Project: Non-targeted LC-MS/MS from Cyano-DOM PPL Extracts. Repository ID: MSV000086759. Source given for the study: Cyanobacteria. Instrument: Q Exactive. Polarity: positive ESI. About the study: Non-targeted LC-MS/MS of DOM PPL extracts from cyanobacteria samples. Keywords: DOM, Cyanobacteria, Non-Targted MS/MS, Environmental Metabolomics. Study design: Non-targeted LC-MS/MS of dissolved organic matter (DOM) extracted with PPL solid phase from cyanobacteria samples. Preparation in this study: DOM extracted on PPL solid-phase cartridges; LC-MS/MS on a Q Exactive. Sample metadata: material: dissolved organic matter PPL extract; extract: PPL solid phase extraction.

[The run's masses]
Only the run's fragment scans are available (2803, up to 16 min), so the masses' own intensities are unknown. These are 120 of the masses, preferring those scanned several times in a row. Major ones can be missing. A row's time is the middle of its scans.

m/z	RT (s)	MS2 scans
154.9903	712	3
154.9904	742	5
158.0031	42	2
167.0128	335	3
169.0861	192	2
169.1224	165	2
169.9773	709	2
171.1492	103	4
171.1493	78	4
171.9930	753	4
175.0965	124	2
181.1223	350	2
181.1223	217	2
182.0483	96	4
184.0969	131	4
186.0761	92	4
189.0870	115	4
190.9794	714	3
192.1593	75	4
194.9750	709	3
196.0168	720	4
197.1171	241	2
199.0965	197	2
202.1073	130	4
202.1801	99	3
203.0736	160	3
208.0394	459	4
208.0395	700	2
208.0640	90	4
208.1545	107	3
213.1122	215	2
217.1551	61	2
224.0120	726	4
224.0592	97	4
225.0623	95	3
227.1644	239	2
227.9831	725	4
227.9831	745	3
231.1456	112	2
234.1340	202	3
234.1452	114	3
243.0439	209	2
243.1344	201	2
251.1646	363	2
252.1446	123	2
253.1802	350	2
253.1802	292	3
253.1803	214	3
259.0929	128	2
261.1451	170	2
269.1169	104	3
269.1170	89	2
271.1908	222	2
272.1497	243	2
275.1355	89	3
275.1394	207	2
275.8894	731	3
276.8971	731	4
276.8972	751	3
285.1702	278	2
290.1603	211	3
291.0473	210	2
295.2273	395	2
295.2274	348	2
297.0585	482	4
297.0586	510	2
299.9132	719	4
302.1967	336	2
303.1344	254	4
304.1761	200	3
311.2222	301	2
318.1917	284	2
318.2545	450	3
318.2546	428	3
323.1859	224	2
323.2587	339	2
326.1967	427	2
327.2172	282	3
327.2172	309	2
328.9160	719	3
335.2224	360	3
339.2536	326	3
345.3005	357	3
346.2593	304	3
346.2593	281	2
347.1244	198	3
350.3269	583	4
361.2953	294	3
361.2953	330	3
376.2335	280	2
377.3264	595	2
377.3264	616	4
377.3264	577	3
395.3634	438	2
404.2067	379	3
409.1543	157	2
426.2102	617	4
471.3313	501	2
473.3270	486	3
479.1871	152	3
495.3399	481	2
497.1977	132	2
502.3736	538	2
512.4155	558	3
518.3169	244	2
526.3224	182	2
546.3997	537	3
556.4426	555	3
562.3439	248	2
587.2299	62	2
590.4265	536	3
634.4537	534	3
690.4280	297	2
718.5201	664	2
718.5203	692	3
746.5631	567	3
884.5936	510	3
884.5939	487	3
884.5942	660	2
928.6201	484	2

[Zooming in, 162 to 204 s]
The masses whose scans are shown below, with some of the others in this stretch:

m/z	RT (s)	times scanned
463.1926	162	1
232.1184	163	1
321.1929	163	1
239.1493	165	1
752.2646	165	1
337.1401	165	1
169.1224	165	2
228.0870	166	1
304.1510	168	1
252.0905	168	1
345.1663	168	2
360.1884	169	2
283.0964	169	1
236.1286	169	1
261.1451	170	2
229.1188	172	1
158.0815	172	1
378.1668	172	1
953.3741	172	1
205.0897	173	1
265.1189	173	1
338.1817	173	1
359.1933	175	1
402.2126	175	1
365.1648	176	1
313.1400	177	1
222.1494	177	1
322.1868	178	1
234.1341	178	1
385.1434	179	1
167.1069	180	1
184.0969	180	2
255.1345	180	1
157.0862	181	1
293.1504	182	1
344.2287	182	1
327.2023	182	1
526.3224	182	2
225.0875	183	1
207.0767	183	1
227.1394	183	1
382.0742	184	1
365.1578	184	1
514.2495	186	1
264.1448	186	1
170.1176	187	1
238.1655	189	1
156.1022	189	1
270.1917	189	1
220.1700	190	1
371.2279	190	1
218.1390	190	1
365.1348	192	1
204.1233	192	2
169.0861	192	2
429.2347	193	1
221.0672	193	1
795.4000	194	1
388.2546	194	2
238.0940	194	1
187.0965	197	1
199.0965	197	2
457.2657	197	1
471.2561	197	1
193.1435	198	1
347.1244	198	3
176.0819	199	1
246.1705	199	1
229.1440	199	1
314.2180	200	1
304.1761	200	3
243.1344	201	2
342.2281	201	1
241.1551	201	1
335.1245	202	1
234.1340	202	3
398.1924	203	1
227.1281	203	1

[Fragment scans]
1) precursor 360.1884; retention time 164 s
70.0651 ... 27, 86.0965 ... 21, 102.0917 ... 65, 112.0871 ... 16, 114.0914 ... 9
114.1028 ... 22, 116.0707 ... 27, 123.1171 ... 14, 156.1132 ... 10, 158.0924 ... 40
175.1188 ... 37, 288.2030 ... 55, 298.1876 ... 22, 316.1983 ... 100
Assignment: Ion C14H26N5O6+, likely [M+H]+ of C14H25N5O6; structure open. Estimated probability 0.91.
Assigned peaks: 316.1983: C13H26N5O4+; 298.1876: C13H24N5O3+; 288.2030: C12H26N5O3+; 175.1188: C6H15N4O2+; 158.0924: C6H12N3O2+; 156.1132: C7H14N3O+; 123.1171: C9H15+; 116.0707: C5H10NO2+; 114.1028: C5H12N3+; 114.0914: C6H12NO+; 112.0871: C5H10N3+; 102.0917: C5H12NO+; 86.0965: C5H12N+; 70.0651: C4H8N+

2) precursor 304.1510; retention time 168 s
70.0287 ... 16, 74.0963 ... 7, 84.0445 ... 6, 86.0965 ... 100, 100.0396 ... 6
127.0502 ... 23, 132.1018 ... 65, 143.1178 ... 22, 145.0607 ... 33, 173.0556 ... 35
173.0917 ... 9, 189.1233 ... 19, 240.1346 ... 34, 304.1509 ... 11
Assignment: Ion C12H22N3O6+, likely [M+H]+ of C12H21N3O6; structure open. Estimated probability 0.97. Class: Polypeptides.
Assigned peaks: 304.1509: C12H22N3O6+ precursor; 240.1346: C11H18N3O3+; 189.1233: C8H17N2O3+; 173.0917: C7H13N2O3+; 173.0556: C6H9N2O4+; 145.0607: C5H9N2O3+; 143.1178: C7H15N2O+; 132.1018: C6H14NO2+; 127.0502: C5H7N2O2+; 100.0396: C4H6NO2+; 86.0965: C5H12N+; 84.0445: C4H6NO+; 74.0963: C4H12N+; 70.0287: C3H4NO+
Ranked candidates for C12H21N3O6 [M+H]+: Asp-Gly-Leu, CC(C)CC(NC(=O)CNC(=O)C(N)CC(=O)O)C(=O)O (0.16); Asp-Gly-Ile, CCC(C)C(NC(=O)CNC(=O)C(N)CC(=O)O)C(=O)O (0.09); something else (0.75)

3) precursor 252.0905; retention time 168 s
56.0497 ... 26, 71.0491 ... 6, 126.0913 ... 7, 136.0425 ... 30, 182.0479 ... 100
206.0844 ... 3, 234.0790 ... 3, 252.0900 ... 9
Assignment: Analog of Met-C4:0 (CCCC(=O)NC(CCSC)C(=O)O); mass difference +31.9898, +O2. Formula C9H17NO5S, [M+H]+. Probably two more oxygens; the site is not known. The scaffold is a hypothesis.
Assigned peaks: 252.0900: C9H18NO5S+ precursor; 234.0790: C9H16NO4S+; 206.0844: C8H16NO3S+; 182.0479: C5H12NO4S+; 136.0425: C4H10NO2S+; 126.0913: C7H12NO+; 71.0491: C4H7O+; 56.0497: C3H6N+

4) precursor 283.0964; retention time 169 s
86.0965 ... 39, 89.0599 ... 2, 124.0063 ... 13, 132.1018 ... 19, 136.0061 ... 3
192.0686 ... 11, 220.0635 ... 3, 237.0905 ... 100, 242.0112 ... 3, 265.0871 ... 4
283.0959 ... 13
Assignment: Ion C9H19N2O6S+, likely [M+H]+ of C9H18N2O6S; structure open. Estimated probability 0.99. Class: Carboxylic acids and derivatives.
Assigned peaks: 283.0959: C9H19N2O6S+ precursor; 237.0905: C8H17N2O4S+; 192.0686: C7H14NO3S+; 132.1018: C6H14NO2+; 124.0063: C2H6NO3S+; 86.0965: C5H12N+
Ranked candidates for C9H18N2O6S [M+H]+: CC(C)CC(NC(=O)C(N)CS(=O)(=O)O)C(=O)O (in silico) (0.13); 2-[(2-amino-3-sulfopropanoyl)amino]-3-methylpentanoic acid, CCC(C)C(NC(=O)C(N)CS(=O)(=O)O)C(=O)O (0.09); something else (0.78)

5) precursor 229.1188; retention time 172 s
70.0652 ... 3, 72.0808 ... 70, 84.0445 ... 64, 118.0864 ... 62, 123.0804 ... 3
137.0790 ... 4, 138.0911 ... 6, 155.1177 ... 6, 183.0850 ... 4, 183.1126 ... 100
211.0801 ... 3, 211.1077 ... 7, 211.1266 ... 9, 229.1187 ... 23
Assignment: Composition C10H17N2O4+; not identified further. Estimated probability 1.00. Class: Carboxylic acids and derivatives.
Assigned peaks: 229.1187: C10H17N2O4+ precursor; 211.1077: C10H15N2O3+; 183.1126: C9H15N2O2+; 155.1177: C8H15N2O+; 138.0911: C8H12NO+; 118.0864: C5H12NO2+; 84.0445: C4H6NO+; 72.0808: C4H10N+
Ranked candidates for C10H16N2O4 [M+H]+: Pyroglutamylvaline, CC(C)C(NC(=O)C1CCC(=O)N1)C(=O)O (0.29); 3-(3,6-dioxo-5-propan-2-ylpiperazin-2-yl)propanoic acid, CC(C)C1NC(=O)C(CCC(=O)O)NC1=O (0.07); something else (0.64)

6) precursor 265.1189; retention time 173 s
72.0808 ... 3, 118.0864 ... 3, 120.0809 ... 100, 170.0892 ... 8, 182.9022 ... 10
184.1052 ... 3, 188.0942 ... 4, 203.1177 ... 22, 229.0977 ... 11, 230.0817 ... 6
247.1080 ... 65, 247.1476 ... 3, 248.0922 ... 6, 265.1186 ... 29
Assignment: Ion C13H17N2O4+, likely [M+H]+ of C13H16N2O4; structure open. Estimated probability 0.92. Class: Carboxylic acids and derivatives.
Assigned peaks: 265.1186: C13H17N2O4+ precursor; 248.0922: C13H14NO4+; 247.1080: C13H15N2O3+; 230.0817: C13H12NO3+; 229.0977: C13H13N2O2+; 203.1177: C12H15N2O+; 120.0809: C8H10N+

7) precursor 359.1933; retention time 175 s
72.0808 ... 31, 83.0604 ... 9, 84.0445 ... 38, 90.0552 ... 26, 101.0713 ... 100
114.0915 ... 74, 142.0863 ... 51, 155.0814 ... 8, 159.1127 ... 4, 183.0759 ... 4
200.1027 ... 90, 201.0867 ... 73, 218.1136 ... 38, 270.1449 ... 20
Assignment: Ion C15H27N4O6+, likely [M+H]+ of C15H26N4O6; structure open. Estimated probability 1.00.
Assigned peaks: 270.1449: C12H20N3O4+; 218.1136: C8H16N3O4+; 201.0867: C8H13N2O4+; 200.1027: C8H14N3O3+; 155.0814: C7H11N2O2+; 142.0863: C7H12NO2+; 114.0915: C6H12NO+; 101.0713: C4H9N2O+; 90.0552: C3H8NO2+; 84.0445: C4H6NO+; 83.0604: C4H7N2+; 72.0808: C4H10N+
Ranked candidates for C15H26N4O6 [M+H]+: CC(=O)NC(C(=O)NC(CCC(N)=O)C(=O)NC(C)C(=O)O)C(C)C (in silico) (0.13); something else (0.87)

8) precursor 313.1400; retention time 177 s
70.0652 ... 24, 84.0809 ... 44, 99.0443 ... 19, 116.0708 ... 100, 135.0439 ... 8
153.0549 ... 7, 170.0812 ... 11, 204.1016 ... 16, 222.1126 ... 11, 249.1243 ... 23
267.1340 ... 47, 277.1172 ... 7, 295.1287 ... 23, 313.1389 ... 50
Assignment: Composition C14H21N2O6+; not identified further. Estimated probability 1.00. Class: Carboxylic acids and derivatives.
Assigned peaks: 313.1389: C14H21N2O6+ precursor; 295.1287: C14H19N2O5+; 277.1172: C14H17N2O4+; 267.1340: C13H19N2O4+; 249.1243: C13H17N2O3+; 222.1126: C12H16NO3+; 204.1016: C12H14NO2+; 170.0812: C8H12NO3+; 153.0549: C8H9O3+; 135.0439: C8H7O2+; 116.0708: C5H10NO2+; 99.0443: C5H7O2+; 84.0809: C5H10N+; 70.0652: C4H8N+

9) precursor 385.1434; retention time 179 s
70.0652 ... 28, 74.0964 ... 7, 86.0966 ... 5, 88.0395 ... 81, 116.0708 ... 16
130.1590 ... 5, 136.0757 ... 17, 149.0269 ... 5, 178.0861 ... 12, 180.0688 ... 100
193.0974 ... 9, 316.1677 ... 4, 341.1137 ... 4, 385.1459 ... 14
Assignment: Ion C17H25N2O6S+, likely [M+H]+ of C17H24N2O6S; structure open. Estimated probability 0.94. Class: Carboxylic acids and derivatives.
Assigned peaks: 385.1459: C17H25N2O6S+ precursor; 193.0974: C10H13N2O2+; 180.0688: C6H14NO3S+; 178.0861: C10H12NO2+; 149.0269: C5H9O3S+; 136.0757: C8H10NO+; 130.1590: C8H20N+; 116.0708: C5H10NO2+; 88.0395: C3H6NO2+; 86.0966: C5H12N+; 74.0964: C4H12N+; 70.0652: C4H8N+
Ranked candidates for C17H24N2O6S [M+H]+: CC(=O)NC(Cc1ccc(O)cc1)C(=O)N(C)C(CC[S+](C)[O-])C(=O)O (in silico) (0.10); something else (0.90)

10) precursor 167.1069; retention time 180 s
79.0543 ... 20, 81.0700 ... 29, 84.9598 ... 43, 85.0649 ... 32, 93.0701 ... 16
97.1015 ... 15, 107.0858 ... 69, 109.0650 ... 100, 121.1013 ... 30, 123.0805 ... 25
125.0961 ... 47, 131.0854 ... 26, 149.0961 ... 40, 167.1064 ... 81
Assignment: Ion C10H15O2+, likely [M+H]+ of C10H14O2; structure open. Estimated probability 0.83.
Assigned peaks: 167.1064: C10H15O2+ precursor; 149.0961: C10H13O+; 131.0854: C10H11+; 125.0961: C8H13O+; 123.0805: C8H11O+; 121.1013: C9H13+; 109.0650: C7H9O+; 107.0858: C8H11+; 97.1015: C7H13+; 93.0701: C7H9+; 85.0649: C5H9O+; 81.0700: C6H9+; 79.0543: C6H7+

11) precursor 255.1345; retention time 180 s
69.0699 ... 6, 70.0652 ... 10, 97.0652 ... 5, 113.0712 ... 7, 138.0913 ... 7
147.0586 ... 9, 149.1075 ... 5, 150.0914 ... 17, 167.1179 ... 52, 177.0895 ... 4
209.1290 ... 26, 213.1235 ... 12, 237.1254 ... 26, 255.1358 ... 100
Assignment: Precursor loses C2H2O to 213.1235, CH2O2 to 209.1290. Fragments with one fitting formula: 167.1179 C9H15N2O+, 150.0914 C9H12NO+, 149.1075 C9H13N2+, 138.0913 C8H12NO+, 113.0712 C5H9N2O+, 97.0652 C6H9O+, 70.0652 C4H8N+, 69.0699 C5H9+. Commonly read as 70.0652 (proline immonium), though other structures fit.

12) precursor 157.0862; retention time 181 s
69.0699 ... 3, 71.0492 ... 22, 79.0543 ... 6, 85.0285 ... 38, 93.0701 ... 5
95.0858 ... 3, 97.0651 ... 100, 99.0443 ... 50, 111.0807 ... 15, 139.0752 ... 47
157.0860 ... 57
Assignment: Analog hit: Monomethyl glutaric acid | COC(=O)CCCC(=O)O | [M+H-H2O]+ | delta +28.0313 | +C2H4. Ion formula C8H13O3+. The scaffold is a hypothesis.
Assigned peaks: 157.0860: C8H13O3+ precursor; 139.0752: C8H11O2+; 111.0807: C7H11O+; 99.0443: C5H7O2+; 97.0651: C6H9O+; 95.0858: C7H11+; 93.0701: C7H9+; 85.0285: C4H5O2+; 71.0492: C4H7O+

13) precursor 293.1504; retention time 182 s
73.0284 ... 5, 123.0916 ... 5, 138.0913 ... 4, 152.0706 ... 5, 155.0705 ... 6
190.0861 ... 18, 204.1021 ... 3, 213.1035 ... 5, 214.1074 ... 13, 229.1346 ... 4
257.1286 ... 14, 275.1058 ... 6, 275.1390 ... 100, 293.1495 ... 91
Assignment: Ion C15H21N2O4+, likely [M+H]+ of C15H20N2O4; structure open. Estimated probability 0.82.
Assigned peaks: 293.1495: C15H21N2O4+ precursor; 275.1390: C15H19N2O3+; 257.1286: C15H17N2O2+; 214.1074: C10H16NO4+; 190.0861: C11H12NO2+; 155.0705: C8H11O3+; 152.0706: C8H10NO2+; 123.0916: C7H11N2+; 73.0284: C3H5O2+

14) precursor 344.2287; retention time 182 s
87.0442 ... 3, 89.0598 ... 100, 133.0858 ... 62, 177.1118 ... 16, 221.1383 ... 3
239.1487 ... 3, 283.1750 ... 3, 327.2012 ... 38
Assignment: C14H30O8, seen as [M+NH4]+; assigned to heptaethylene glycol, OCCOCCOCCOCCOCCOCCOCCO. Estimated probability 0.96. Class: Organooxygen compounds.
Assigned peaks: 327.2012: C14H31O8+; 177.1118: C8H17O4+ (*CCOCCOCCOCCO); 133.0858: C6H13O3+ (*CCOCCOCCO); 89.0598: C4H9O2+ (*CCOCCO)
Ranked candidates for C14H30O8 [M+NH4]+: heptaethylene glycol, OCCOCCOCCOCCOCCOCCOCCO (0.96); something else (0.04)

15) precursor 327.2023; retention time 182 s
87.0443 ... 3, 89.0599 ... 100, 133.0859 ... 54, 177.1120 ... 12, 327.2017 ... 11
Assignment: Comes out with scan 14, and the two masses fit one molecule, C14H30O8, as [M+NH4]+ there and [M+H]+ here. The ion is then C14H31O8+.
Assigned peaks: 327.2017: C14H31O8+ precursor; 177.1120: C8H17O4+; 133.0859: C6H13O3+; 89.0599: C4H9O2+

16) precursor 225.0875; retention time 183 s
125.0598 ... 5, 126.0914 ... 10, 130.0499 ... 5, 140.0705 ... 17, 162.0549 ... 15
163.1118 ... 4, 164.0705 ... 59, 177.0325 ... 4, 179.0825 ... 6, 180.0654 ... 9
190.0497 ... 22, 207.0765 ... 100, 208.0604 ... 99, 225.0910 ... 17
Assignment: Composition C10H13N2O4+; not identified further. Estimated probability 1.00.
Assigned peaks: 208.0604: C10H10NO4+; 207.0765: C10H11N2O3+; 190.0497: C10H8NO3+; 180.0654: C9H10NO3+; 179.0825: C9H11N2O2+; 164.0705: C9H10NO2+; 162.0549: C9H8NO2+; 140.0705: C7H10NO2+; 130.0499: C5H8NO3+; 126.0914: C7H12NO+; 125.0598: C7H9O2+

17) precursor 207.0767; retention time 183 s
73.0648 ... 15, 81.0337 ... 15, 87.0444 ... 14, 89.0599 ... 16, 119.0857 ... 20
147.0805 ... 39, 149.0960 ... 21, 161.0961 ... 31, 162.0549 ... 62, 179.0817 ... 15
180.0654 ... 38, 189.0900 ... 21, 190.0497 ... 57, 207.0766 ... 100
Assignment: Composition C10H11N2O3+; not identified further. Estimated probability 0.99.
Assigned peaks: 207.0766: C10H11N2O3+ precursor; 190.0497: C10H8NO3+; 180.0654: C9H10NO3+; 179.0817: C9H11N2O2+; 162.0549: C9H8NO2+; 119.0857: C9H11+; 87.0444: C4H7O2+; 81.0337: C5H5O+

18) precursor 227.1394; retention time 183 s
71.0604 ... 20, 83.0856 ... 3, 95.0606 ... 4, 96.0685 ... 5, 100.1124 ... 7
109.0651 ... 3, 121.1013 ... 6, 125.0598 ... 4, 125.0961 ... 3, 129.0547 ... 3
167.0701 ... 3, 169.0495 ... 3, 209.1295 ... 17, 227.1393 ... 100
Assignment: Ion C11H19N2O3+, likely [M+H]+ of C11H18N2O3; structure open. Estimated probability 0.71.
Assigned peaks: 227.1393: C11H19N2O3+ precursor; 209.1295: C11H17N2O2+; 167.0701: C9H11O3+; 129.0547: C6H9O3+; 125.0961: C8H13O+; 125.0598: C7H9O2+; 121.1013: C9H13+; 109.0651: C7H9O+; 100.1124: C6H14N+; 95.0606: C5H7N2+; 83.0856: C6H11+; 71.0604: C3H7N2+
Ranked candidates for C11H18N2O3 [M+H]+: CCC(C(=O)O)C(CO)Cc1cncn1C (0.14); O=C(O)CCCC1CCC2NC(=O)NC2C1 (0.03); something else (0.83)

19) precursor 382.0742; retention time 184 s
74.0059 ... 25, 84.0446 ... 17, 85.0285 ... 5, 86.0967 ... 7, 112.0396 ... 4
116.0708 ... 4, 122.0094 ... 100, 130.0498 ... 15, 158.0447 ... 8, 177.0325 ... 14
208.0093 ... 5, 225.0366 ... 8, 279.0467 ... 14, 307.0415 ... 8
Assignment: Candidate ion formulas, none certain: C12H20N3O7S2+, score 0.75. If right, neutral C12H19N3O7S2, [M+H]+. If C12H20N3O7S2+: fragments: 307.0415 C10H15N2O5S2+, 279.0467 C9H15N2O4S2+, 225.0366 C6H13N2O3S2+, 208.0093 C6H10NO3S2+, 177.0325 C5H9N2O3S+, 158.0447 C6H8NO4+, 130.0498 C5H8NO3+, 116.0708 C5H10NO2+, 112.0396 C5H6NO2+, 86.0967 C5H12N+, 85.0285 C4H5O2+, 84.0446 C4H6NO+, 74.0059 C2H4NS+.

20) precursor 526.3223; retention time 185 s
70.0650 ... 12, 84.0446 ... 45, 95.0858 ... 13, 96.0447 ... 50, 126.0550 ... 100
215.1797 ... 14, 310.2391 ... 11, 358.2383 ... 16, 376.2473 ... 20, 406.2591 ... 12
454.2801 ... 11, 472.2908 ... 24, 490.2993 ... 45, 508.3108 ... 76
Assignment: Ion formula probably C24H48NO11+. Estimated probability 0.65.
Assigned peaks: 508.3108: C24H46NO10+; 490.2993: C24H44NO9+; 472.2908: C24H42NO8+; 454.2801: C24H40NO7+; 406.2591: C23H36NO5+; 376.2473: C22H34NO4+; 215.1797: C16H23+; 126.0550: C6H8NO2+; 96.0447: C5H6NO+; 95.0858: C7H11+; 84.0446: C4H6NO+; 70.0650: C4H8N+

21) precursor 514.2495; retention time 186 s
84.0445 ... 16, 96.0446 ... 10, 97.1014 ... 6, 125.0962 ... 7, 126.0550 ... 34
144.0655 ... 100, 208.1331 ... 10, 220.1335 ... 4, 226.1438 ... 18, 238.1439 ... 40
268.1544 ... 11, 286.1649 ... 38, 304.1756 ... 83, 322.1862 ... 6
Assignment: Ion formula probably C21H40NO13+. Estimated probability 0.63.
Assigned peaks: 322.1862: C14H28NO7+; 304.1756: C14H26NO6+; 286.1649: C14H24NO5+; 268.1544: C14H22NO4+; 238.1439: C13H20NO3+; 226.1438: C12H20NO3+; 208.1331: C12H18NO2+; 144.0655: C6H10NO3+; 126.0550: C6H8NO2+; 125.0962: C8H13O+; 97.1014: C7H13+; 96.0446: C5H6NO+; 84.0445: C4H6NO+

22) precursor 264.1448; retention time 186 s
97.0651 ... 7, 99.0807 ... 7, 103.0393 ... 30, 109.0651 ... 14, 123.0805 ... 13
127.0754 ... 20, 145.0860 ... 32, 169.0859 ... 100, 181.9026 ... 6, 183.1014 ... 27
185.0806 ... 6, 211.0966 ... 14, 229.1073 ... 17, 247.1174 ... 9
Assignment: Composition C11H22NO6+; not identified further. Estimated probability 0.99.
Assigned peaks: 247.1174: C11H19O6+; 229.1073: C11H17O5+; 211.0966: C11H15O4+; 185.0806: C9H13O4+; 183.1014: C10H15O3+; 169.0859: C9H13O3+; 145.0860: C7H13O3+; 127.0754: C7H11O2+; 123.0805: C8H11O+; 109.0651: C7H9O+; 103.0393: C4H7O3+; 99.0807: C6H11O+; 97.0651: C6H9O+

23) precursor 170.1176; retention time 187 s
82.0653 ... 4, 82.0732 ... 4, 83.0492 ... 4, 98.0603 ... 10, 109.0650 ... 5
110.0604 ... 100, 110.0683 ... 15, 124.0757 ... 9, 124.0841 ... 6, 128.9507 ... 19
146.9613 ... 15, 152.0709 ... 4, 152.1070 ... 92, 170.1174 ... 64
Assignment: Ion C9H16NO2+, likely [M+H]+ of C9H15NO2; structure open. Estimated probability 0.77.
Assigned peaks: 170.1174: C9H16NO2+ precursor; 152.1070: C9H14NO+; 124.0757: C7H10NO+; 110.0604: C6H8NO+; 109.0650: C7H9O+; 98.0603: C5H8NO+; 83.0492: C5H7O+

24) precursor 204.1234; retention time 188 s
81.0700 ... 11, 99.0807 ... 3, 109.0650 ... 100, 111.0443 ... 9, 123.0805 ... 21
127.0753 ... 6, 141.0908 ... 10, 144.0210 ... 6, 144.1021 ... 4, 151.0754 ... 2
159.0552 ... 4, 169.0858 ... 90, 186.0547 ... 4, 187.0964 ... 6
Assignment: Composition C9H18NO4+; not identified further. Estimated probability 1.00.
Assigned peaks: 187.0964: C9H15O4+; 169.0858: C9H13O3+; 141.0908: C8H13O2+; 127.0753: C7H11O2+; 123.0805: C8H11O+; 111.0443: C6H7O2+; 109.0650: C7H9O+; 81.0700: C6H9+

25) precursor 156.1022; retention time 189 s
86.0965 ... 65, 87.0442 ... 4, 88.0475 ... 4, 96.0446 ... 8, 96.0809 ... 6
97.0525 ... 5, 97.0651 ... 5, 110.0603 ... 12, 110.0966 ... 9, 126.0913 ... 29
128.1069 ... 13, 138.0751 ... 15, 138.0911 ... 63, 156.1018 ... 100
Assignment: Ion C8H14NO2+, likely [M+H]+ of C8H13NO2; structure open. Estimated probability 0.84.
Assigned peaks: 156.1018: C8H14NO2+ precursor; 138.0911: C8H12NO+; 128.1069: C7H14NO+; 126.0913: C7H12NO+; 110.0966: C7H12N+; 110.0603: C6H8NO+; 97.0651: C6H9O+; 96.0809: C6H10N+; 96.0446: C5H6NO+; 87.0442: C4H7O2+; 86.0965: C5H12N+

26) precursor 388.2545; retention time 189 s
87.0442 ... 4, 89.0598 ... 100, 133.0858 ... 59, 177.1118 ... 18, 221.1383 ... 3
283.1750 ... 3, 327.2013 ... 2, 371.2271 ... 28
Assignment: C16H34O9, seen as [M+NH4]+; assigned to Octaethylene glycol, OCCOCCOCCOCCOCCOCCOCCOCCO. Estimated probability 0.91. Class: Organooxygen compounds.
Assigned peaks: 371.2271: C16H35O9+; 177.1118: C8H17O4+ (*CCOCCOCCOCCO); 133.0858: C6H13O3+ (*CCOCCOCCO); 89.0598: C4H9O2+ (*CCOCCO)
Ranked candidates for C16H34O9 [M+NH4]+: Octaethylene glycol, OCCOCCOCCOCCOCCOCCOCCOCCO (0.91); something else (0.09)

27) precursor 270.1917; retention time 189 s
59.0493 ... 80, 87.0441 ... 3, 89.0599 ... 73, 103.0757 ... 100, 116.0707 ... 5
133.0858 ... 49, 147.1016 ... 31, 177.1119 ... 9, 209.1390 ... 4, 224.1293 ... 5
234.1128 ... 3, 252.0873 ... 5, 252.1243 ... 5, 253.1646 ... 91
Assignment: C11H24O6, seen as [M+NH4]+; assigned to 2,5,8,11,14-Pentaoxahexadecan-16-ol, COCCOCCOCCOCCOCCO. Estimated probability 0.92. Class: Organooxygen compounds.
Assigned peaks: 253.1646: C11H25O6+; 177.1119: C8H17O4+; 147.1016: C7H15O3+ (*CCOCCOCCOC); 133.0858: C6H13O3+; 103.0757: C5H11O2+ (*CCOCCOC); 89.0599: C4H9O2+; 59.0493: C3H7O+
Ranked candidates for C11H24O6 [M+NH4]+: 2,5,8,11,14-Pentaoxahexadecan-16-ol, COCCOCCOCCOCCOCCO (0.92); something else (0.08)

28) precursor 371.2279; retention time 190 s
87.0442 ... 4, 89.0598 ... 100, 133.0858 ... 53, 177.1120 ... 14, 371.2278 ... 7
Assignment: Elutes with scan 26, and the two masses fit one molecule, C16H34O9, as [M+NH4]+ there and [M+H]+ here. The ion is then C16H35O9+.
Assigned peaks: 371.2278: C16H35O9+ precursor; 177.1120: C8H17O4+; 133.0858: C6H13O3+; 89.0598: C4H9O2+

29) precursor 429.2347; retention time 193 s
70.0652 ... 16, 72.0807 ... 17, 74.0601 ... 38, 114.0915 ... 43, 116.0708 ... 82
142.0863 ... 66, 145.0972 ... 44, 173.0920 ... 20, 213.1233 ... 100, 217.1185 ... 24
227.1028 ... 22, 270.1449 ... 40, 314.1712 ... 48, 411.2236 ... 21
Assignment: Ion C19H33N4O7+, likely [M+H]+ of C19H32N4O7; structure open. Estimated probability 1.00. Class: Carboxylic acids and derivatives.
Assigned peaks: 411.2236: C19H31N4O6+; 314.1712: C14H24N3O5+; 270.1449: C12H20N3O4+; 227.1028: C10H15N2O4+; 217.1185: C9H17N2O4+; 213.1233: C10H17N2O3+; 173.0920: C7H13N2O3+; 145.0972: C6H13N2O2+; 142.0863: C7H12NO2+; 116.0708: C5H10NO2+; 114.0915: C6H12NO+; 74.0601: C3H8NO+; 72.0807: C4H10N+; 70.0652: C4H8N+

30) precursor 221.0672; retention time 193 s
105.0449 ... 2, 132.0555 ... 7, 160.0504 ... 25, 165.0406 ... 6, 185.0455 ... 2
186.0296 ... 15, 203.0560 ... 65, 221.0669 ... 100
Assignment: [M+H]+, C9H8N4O3, CCC(=O)c1cnc2[nH]c(=O)[nH]c(=O)c2n1, 6-propionylpteridine-2,4(1H,3H)-dione [level 2]. Class: Organoheterocyclic compounds > Pteridines and derivatives.
Assigned peaks: 221.0669: C9H9N4O3+ precursor; 203.0560: C9H7N4O2+; 185.0455: C9H5N4O+; 165.0406: C6H5N4O2+ (*c1cnc2[nH]c(=O)[nH]c(=O)c2n1); 160.0504: C8H6N3O+; 132.0555: C7H6N3+; 105.0449: C6H5N2+

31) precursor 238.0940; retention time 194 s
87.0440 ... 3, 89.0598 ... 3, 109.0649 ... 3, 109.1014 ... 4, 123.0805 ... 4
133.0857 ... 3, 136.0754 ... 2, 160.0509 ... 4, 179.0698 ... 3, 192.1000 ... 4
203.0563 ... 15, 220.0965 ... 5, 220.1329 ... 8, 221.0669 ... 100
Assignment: Appears at about the same time as scan 30, and together they fit one molecule, C9H8N4O3, as [M+H]+ there and [M+NH4]+ here. The ion is then C9H12N5O3+.
Assigned peaks: 221.0669: C9H9N4O3+; 203.0563: C9H7N4O2+; 160.0509: C8H6N3O+

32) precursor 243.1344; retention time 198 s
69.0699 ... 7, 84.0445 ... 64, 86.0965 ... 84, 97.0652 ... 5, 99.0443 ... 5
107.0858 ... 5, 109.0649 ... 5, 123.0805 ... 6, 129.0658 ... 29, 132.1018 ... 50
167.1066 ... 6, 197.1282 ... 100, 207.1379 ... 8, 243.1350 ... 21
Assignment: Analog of Pyroglutamylvaline (CC(C)C(NC(=O)C1CCC(=O)N1)C(=O)O); mass difference +14.0157, +CH2. Ion C11H19N2O4+, neutral C11H18N2O4. The link is tentative.
Assigned peaks: 243.1350: C11H19N2O4+ precursor; 197.1282: C10H17N2O2+; 132.1018: C6H14NO2+; 129.0658: C5H9N2O2+; 86.0965: C5H12N+; 84.0445: C4H6NO+; 69.0699: C5H9+

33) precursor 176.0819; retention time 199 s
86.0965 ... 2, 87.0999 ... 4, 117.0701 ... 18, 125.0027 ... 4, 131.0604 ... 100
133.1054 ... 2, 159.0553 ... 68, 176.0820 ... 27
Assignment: Ion C9H10N3O+, likely [M+H]+ of C9H9N3O; structure open. Estimated probability 0.93.
Assigned peaks: 176.0820: C9H10N3O+ precursor; 159.0553: C9H7N2O+; 131.0604: C8H7N2+
Ranked candidates for C9H9N3O [M+H]+: 2-(1H-benzimidazol-2-yl)acetamide, NC(=O)Cc1nc2ccccc2[nH]1 (0.32); 1,2-dihydroquinazoline-2-carboxamide, NC(=O)C1N=Cc2ccccc2N1 (0.03); something else (0.65)

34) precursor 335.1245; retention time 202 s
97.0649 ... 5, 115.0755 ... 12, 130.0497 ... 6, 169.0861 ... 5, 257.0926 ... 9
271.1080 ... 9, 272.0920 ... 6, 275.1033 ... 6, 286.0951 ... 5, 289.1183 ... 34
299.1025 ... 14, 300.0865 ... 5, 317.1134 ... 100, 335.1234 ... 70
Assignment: Ion C16H19N2O6+, likely [M+H]+ of C16H18N2O6; structure open. Estimated probability 0.83.
Assigned peaks: 335.1234: C16H19N2O6+ precursor; 317.1134: C16H17N2O5+; 300.0865: C16H14NO5+; 299.1025: C16H15N2O4+; 289.1183: C15H17N2O4+; 275.1033: C14H15N2O4+; 272.0920: C15H14NO4+; 271.1080: C15H15N2O3+; 257.0926: C14H13N2O3+; 169.0861: C9H13O3+; 130.0497: C5H8NO3+; 115.0755: C6H11O2+; 97.0649: C6H9O+

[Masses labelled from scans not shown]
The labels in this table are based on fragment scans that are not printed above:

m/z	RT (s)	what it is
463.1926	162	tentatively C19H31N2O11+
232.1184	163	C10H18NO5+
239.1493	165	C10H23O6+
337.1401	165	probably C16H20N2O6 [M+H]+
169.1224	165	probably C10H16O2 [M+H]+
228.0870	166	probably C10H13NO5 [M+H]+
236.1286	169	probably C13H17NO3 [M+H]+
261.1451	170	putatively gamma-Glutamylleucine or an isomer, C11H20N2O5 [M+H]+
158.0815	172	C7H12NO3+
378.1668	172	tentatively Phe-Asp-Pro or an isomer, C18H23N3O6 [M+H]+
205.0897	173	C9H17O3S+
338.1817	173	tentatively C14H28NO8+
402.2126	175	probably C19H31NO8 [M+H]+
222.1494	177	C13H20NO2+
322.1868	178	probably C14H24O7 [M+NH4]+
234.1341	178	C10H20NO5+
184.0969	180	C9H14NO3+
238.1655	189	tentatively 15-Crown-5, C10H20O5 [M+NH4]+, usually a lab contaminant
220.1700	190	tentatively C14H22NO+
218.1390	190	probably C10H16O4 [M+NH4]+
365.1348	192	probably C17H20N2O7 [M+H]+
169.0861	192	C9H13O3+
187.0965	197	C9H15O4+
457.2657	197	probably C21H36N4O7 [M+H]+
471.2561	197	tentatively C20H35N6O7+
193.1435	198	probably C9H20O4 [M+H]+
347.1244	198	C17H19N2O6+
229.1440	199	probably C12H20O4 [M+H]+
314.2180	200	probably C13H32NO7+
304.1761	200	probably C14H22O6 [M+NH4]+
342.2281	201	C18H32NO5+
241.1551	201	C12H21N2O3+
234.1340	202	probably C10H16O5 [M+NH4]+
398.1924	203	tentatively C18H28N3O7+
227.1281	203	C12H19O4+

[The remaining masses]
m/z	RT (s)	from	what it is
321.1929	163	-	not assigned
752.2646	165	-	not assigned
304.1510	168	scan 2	probably C12H21N3O6 [M+H]+
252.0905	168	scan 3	probably C9H17NO5S [M+H]+
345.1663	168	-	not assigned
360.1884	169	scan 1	probably C14H25N5O6 [M+H]+
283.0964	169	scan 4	probably C9H18N2O6S [M+H]+
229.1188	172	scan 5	C10H17N2O4+
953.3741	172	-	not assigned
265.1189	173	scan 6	probably C13H16N2O4 [M+H]+
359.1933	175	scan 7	probably C15H26N4O6 [M+H]+
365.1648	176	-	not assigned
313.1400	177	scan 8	C14H21N2O6+
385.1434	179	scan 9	probably C17H24N2O6S [M+H]+
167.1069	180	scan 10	probably C10H14O2 [M+H]+
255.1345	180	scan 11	not assigned
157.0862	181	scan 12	C8H13O3+
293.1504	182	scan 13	probably C15H20N2O4 [M+H]+
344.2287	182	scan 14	heptaethylene glycol, C14H30O8 [M+NH4]+, usually a lab contaminant
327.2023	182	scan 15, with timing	probably [M+H]+ of the molecule that gives 344.2287 (heptaethylene glycol), usually a lab contaminant
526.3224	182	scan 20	tentatively C24H48NO11+
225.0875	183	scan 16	C10H13N2O4+
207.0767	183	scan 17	C10H11N2O3+
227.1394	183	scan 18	probably C11H18N2O3 [M+H]+
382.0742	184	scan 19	not assigned
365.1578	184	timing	probably [M+K]+ of the molecule that gives 344.2287 (heptaethylene glycol), usually a lab contaminant
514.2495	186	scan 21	tentatively C21H40NO13+
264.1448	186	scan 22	C11H22NO6+
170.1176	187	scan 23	probably C9H15NO2 [M+H]+
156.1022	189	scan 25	probably C8H13NO2 [M+H]+
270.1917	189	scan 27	2,5,8,11,14-Pentaoxahexadecan-16-ol, C11H24O6 [M+NH4]+, usually a lab contaminant
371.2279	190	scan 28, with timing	probably [M+H]+ of the molecule that gives 388.2546 (Octaethylene glycol), usually a lab contaminant
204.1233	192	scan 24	C9H18NO4+
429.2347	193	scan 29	probably C19H32N4O7 [M+H]+
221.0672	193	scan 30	putatively 6-propionylpteridine-2,4(1H,3H)-dione, C9H8N4O3 [M+H]+
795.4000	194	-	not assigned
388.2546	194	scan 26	Octaethylene glycol, C16H34O9 [M+NH4]+, usually a lab contaminant
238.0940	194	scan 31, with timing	probably [M+NH4]+ of the molecule that gives 221.0672 (putatively 6-propionylpteridine-2,4(1H,3H)-dione)
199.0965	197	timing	probably [M+H-H2O]+ of the molecule that gives 234.1340 (C10H16O5)
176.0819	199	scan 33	probably C9H9N3O [M+H]+
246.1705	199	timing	probably [M+NH4]+ of the molecule that gives 229.1440 (C12H20O4)
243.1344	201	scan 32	C11H19N2O4+
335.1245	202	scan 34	probably C16H18N2O6 [M+H]+

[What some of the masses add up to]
- At 182 s, 3 masses probably come from one molecule, heptaethylene glycol (C14H30O8), usually a lab contaminant: 344.2287 [M+NH4]+, 327.2023 [M+H]+ and 365.1578 [M+K]+.
- At 193 s, 2 masses probably come from one molecule, putatively 6-propionylpteridine-2,4(1H,3H)-dione (C9H8N4O3): 221.0672 [M+H]+ and 238.0940 [M+NH4]+.
- At 194 s, 2 masses probably come from one molecule, Octaethylene glycol (C16H34O9), usually a lab contaminant: 388.2546 [M+NH4]+ and 371.2279 [M+H]+.
- At 199 s, 2 masses probably come from one molecule, C12H20O4: 229.1440 [M+H]+ and 246.1705 [M+NH4]+.
- At 202 s, 2 masses probably come from one molecule, C10H16O5: 234.1340 [M+NH4]+ and 199.0965 [M+H-H2O]+.